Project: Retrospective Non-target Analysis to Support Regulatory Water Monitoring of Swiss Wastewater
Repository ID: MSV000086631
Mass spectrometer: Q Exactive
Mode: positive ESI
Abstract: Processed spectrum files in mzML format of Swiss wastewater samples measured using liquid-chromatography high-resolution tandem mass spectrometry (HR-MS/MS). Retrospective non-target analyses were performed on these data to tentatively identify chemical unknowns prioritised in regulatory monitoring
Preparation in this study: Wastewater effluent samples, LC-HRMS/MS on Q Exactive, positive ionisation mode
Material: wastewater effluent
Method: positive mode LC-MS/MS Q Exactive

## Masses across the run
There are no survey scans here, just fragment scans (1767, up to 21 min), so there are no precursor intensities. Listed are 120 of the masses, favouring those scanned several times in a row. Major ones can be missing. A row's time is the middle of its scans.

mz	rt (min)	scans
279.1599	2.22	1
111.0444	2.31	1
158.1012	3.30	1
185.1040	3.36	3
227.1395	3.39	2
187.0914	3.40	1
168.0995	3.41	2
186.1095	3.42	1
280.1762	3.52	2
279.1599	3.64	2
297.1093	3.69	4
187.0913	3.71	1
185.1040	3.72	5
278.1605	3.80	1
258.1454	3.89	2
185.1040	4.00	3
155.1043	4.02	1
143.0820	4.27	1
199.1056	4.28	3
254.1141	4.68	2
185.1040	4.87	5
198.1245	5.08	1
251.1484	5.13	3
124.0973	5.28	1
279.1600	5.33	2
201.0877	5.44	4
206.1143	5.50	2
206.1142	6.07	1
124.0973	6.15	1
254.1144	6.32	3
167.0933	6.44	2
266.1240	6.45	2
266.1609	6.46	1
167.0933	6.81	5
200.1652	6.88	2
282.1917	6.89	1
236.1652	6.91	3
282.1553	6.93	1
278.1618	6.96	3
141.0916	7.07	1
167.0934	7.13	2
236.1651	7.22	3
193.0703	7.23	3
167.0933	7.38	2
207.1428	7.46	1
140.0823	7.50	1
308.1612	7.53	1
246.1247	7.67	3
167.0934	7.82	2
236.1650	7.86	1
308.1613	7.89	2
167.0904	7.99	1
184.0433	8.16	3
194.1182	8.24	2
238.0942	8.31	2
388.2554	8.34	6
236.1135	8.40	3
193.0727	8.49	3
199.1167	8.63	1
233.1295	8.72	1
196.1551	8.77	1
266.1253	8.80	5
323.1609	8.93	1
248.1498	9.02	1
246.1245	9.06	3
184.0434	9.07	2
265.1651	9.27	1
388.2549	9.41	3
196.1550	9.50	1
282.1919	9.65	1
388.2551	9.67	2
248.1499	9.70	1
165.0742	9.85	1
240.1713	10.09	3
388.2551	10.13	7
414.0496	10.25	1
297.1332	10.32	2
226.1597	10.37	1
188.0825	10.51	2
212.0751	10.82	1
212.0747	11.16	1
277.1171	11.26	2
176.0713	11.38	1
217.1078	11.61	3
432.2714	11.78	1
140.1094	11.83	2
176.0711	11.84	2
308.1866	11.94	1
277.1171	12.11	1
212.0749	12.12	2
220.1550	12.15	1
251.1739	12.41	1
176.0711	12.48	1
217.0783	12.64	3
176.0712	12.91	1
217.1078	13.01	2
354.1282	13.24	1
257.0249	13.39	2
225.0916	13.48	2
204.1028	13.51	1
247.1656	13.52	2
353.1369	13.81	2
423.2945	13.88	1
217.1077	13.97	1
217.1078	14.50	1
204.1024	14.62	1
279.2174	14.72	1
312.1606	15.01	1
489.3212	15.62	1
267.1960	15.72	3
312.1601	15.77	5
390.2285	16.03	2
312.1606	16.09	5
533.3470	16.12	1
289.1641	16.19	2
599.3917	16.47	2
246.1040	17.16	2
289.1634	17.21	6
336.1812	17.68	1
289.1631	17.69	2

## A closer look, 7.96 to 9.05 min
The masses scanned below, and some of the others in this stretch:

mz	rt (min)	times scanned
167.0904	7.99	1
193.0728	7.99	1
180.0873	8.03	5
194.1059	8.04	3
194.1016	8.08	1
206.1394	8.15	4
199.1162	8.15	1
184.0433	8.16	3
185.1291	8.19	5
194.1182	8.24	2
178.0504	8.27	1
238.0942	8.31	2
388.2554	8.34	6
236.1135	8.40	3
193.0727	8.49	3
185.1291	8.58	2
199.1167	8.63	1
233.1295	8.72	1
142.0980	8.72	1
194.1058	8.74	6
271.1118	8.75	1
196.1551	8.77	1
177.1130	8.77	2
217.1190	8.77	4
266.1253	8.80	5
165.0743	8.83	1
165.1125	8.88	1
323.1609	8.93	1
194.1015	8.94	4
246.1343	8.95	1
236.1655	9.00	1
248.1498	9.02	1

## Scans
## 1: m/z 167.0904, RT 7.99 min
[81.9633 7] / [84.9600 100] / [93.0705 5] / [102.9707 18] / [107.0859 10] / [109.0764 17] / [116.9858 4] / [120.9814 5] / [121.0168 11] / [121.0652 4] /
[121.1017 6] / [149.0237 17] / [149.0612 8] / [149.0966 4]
By mass alone: 121.1017 C9H13+, 107.0859 C8H11+.

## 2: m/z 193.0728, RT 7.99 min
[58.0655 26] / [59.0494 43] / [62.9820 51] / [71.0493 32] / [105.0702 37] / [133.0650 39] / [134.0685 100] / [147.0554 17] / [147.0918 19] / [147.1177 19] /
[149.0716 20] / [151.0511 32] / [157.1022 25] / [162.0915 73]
By mass alone: 147.0554 C8H7N2O+, 133.0650 C9H9O+, 71.0493 C4H7O+, 59.0494 C3H7O+, 58.0655 C3H8N+.

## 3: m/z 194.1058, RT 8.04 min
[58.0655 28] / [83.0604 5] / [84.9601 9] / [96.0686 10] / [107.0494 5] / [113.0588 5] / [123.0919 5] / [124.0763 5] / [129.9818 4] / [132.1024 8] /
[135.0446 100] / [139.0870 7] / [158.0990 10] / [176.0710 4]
By mass alone: 139.0870 C7H11N2O+, 124.0763 C7H10NO+, 123.0919 C7H11N2+, 58.0655 C3H8N+.

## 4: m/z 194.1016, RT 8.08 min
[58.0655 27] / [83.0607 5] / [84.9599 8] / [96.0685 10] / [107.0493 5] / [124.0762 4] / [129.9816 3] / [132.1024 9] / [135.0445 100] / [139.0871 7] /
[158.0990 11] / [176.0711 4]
By mass alone: 132.1024 C6H14NO2+, 83.0607 C4H7N2+, 58.0655 C3H8N+.

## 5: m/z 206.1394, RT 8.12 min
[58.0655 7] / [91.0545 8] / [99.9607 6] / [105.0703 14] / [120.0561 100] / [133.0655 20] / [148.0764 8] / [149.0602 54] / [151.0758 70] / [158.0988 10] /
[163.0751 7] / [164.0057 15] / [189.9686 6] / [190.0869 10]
By mass alone: 120.0561 C6H6N3+, 58.0655 C3H8N+.

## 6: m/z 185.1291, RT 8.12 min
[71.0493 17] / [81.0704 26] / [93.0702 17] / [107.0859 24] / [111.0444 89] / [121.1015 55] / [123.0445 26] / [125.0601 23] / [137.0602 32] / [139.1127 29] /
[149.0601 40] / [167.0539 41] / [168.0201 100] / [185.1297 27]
Ion formula probably C9H17N2O2+.

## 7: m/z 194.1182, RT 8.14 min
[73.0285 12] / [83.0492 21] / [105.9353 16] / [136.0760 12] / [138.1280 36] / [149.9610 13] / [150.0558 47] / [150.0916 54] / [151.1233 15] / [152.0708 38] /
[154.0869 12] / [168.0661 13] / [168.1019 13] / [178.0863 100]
Composition C11H16NO2+; not identified further. Confidence 0.92.

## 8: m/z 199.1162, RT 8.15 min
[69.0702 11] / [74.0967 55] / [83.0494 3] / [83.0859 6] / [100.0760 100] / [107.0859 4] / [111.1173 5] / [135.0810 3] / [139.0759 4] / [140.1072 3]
By mass alone: 100.0760 C5H10NO+, 83.0859 C6H11+, 74.0967 C4H12N+, 69.0702 C5H9+.

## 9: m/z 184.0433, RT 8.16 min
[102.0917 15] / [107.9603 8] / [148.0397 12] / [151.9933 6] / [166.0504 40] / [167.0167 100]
Mass differences fit NH3 to 167.0167.

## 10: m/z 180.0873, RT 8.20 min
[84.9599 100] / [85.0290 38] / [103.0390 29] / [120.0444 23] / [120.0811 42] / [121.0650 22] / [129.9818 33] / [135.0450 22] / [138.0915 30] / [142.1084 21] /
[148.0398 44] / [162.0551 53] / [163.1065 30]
By mass alone: 103.0390 C4H7O3+.

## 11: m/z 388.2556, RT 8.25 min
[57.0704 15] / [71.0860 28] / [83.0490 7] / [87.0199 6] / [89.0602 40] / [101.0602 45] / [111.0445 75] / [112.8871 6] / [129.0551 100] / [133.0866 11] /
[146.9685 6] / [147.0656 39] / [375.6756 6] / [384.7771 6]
Reads as magnesium adduct ion (MgC18H38NO6+). Confidence 0.58.

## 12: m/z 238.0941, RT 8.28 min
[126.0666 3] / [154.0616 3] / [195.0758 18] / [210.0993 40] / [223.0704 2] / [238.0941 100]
Likely formula C9H11N5O3 ([M+H]+, ion C9H12N5O3+). Confidence 0.99.
Structure candidates for C9H11N5O3 [M+H]+, most likely first: N-(1,3,7-trimethyl-2,6-dioxopurin-8-yl)formamide, Cn1c(=O)c2c(nc(NC=O)n2C)n(C)c1=O 34% | Cn1c(N)nc2c(c1=O)n(C)c(=O)c(=O)n2C (in silico) 5% | not listed 61%

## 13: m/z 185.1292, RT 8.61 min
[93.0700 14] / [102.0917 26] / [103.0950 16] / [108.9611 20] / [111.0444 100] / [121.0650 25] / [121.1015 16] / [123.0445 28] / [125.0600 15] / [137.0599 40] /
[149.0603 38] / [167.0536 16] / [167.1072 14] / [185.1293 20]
Ion formula probably C9H17N2O2+. Confidence 0.89.

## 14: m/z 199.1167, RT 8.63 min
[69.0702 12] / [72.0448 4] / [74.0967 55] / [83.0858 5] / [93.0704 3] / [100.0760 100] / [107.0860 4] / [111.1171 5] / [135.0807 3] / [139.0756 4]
By mass alone: 111.1171 C8H15+, 100.0760 C5H10NO+, 83.0858 C6H11+, 74.0967 C4H12N+, 69.0702 C5H9+.

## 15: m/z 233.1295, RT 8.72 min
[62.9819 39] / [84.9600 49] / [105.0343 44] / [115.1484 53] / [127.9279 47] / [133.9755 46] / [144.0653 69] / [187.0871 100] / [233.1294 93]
Ion formula probably C13H17N2O2+. A better scan would help confirm this.

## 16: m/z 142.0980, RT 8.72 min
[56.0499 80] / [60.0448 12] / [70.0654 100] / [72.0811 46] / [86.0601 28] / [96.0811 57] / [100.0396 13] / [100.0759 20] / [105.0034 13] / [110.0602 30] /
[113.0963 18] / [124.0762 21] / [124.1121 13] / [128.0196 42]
Likely formula C6H11N3O ([M+H]+, ion C6H12N3O+). Confidence 0.76.

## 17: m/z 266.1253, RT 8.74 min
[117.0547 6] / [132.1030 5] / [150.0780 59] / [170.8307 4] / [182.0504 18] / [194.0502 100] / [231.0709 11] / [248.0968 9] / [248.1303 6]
Composition C11H16N5O3+; not identified further. A better scan would help confirm this.

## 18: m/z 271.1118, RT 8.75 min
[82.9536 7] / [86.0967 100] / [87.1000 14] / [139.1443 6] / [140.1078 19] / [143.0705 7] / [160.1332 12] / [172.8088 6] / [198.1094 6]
Ion formula probably C12H19N2O3S+. Confidence 0.62.

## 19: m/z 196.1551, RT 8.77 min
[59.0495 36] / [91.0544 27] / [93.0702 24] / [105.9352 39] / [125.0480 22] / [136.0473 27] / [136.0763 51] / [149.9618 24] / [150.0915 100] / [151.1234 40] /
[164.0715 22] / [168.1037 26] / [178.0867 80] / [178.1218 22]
By mass alone: 151.1234 C9H15N2+.

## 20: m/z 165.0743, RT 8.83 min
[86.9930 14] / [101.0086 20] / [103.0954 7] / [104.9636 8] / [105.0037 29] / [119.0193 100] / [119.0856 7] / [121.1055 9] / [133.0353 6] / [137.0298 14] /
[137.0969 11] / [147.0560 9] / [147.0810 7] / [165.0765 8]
By mass alone: 119.0856 C9H11+.

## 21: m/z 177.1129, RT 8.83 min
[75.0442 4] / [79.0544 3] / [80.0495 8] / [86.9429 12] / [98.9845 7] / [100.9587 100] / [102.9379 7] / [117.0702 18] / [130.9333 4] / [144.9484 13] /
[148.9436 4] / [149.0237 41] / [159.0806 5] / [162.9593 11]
By mass alone: 80.0495 C5H6N+.

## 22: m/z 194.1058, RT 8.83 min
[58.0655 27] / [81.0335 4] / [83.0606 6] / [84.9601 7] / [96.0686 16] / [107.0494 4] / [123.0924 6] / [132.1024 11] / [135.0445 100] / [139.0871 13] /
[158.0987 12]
By mass alone: 139.0871 C7H11N2O+, 123.0924 C7H11N2+, 83.0606 C4H7N2+, 58.0655 C3H8N+.

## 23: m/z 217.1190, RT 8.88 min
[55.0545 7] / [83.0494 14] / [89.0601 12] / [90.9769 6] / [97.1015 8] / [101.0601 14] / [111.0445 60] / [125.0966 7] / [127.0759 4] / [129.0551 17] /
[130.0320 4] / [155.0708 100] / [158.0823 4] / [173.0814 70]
By mass alone: 173.0814 C8H13O4+, 155.0708 C8H11O3+, 129.0551 C6H9O3+, 111.0445 C6H7O2+, 101.0601 C5H9O2+.

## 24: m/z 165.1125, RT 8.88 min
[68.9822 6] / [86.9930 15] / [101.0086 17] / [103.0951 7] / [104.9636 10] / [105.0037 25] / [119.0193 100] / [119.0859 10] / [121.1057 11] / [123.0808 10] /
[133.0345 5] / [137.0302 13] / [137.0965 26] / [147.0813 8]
Ion formula probably C7H17O4+. This spectrum alone may not be enough to confirm it. Much of the strong signal is not assigned to this ion.

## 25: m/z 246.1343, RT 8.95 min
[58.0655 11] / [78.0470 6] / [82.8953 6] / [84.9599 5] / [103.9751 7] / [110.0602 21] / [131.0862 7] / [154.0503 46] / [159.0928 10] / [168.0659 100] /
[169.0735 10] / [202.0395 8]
By mass alone: 110.0602 C6H8NO+, 58.0655 C3H8N+.

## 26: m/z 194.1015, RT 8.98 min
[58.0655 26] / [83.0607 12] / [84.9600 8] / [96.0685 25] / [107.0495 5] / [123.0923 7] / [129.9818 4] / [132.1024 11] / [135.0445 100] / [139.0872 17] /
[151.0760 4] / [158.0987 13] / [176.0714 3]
By mass alone: 132.1024 C6H14NO2+, 83.0607 C4H7N2+, 58.0655 C3H8N+.

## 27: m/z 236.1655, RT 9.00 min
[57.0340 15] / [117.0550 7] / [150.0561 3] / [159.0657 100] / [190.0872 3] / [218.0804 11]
By mass alone: 57.0340 C3H5O+.

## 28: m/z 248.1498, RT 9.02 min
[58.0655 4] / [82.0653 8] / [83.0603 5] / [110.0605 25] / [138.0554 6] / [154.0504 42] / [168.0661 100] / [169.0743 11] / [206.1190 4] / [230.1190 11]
By mass alone: 83.0603 C4H7N2+, 82.0653 C5H8N+.

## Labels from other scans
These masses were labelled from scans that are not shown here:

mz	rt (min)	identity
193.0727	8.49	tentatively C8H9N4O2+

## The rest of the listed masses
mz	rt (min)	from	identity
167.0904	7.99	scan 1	unknown
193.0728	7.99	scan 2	unknown
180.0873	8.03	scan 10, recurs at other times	unknown (perhaps background, or a peak's tail)
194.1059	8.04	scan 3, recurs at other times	unknown (perhaps background, or a peak's tail)
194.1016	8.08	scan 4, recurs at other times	unknown (perhaps background, or a peak's tail)
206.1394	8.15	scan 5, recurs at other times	unknown (perhaps background, or a peak's tail)
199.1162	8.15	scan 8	unknown
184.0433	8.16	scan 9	unknown
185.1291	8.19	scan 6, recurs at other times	tentatively C9H17N2O2+ (perhaps background, or a peak's tail)
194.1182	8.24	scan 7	C11H16NO2+
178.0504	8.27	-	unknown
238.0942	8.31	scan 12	probably C9H11N5O3 [M+H]+
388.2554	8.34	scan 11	probably a magnesium adduct ion
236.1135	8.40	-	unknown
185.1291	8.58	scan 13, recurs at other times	tentatively C9H17N2O2+ (perhaps background, or a peak's tail)
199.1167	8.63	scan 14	unknown
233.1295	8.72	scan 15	tentatively C13H17N2O2+
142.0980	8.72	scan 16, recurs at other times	probably C6H11N3O [M+H]+ (perhaps background, or a peak's tail)
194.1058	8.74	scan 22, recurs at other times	unknown (perhaps background, or a peak's tail)
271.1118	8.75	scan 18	tentatively C12H19N2O3S+
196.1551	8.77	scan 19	unknown
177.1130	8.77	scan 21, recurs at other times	unknown (perhaps background, or a peak's tail)
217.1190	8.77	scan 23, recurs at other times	unknown (perhaps background, or a peak's tail)
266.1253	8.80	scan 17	probably C11H16N5O3+
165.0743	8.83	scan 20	unknown
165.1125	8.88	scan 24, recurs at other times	tentatively C7H17O4+ (the spectrum may be mixed) (perhaps background, or a peak's tail)
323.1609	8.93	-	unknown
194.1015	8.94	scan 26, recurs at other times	unknown (perhaps background, or a peak's tail)
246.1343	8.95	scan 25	unknown
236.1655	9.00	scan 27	unknown
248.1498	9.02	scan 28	unknown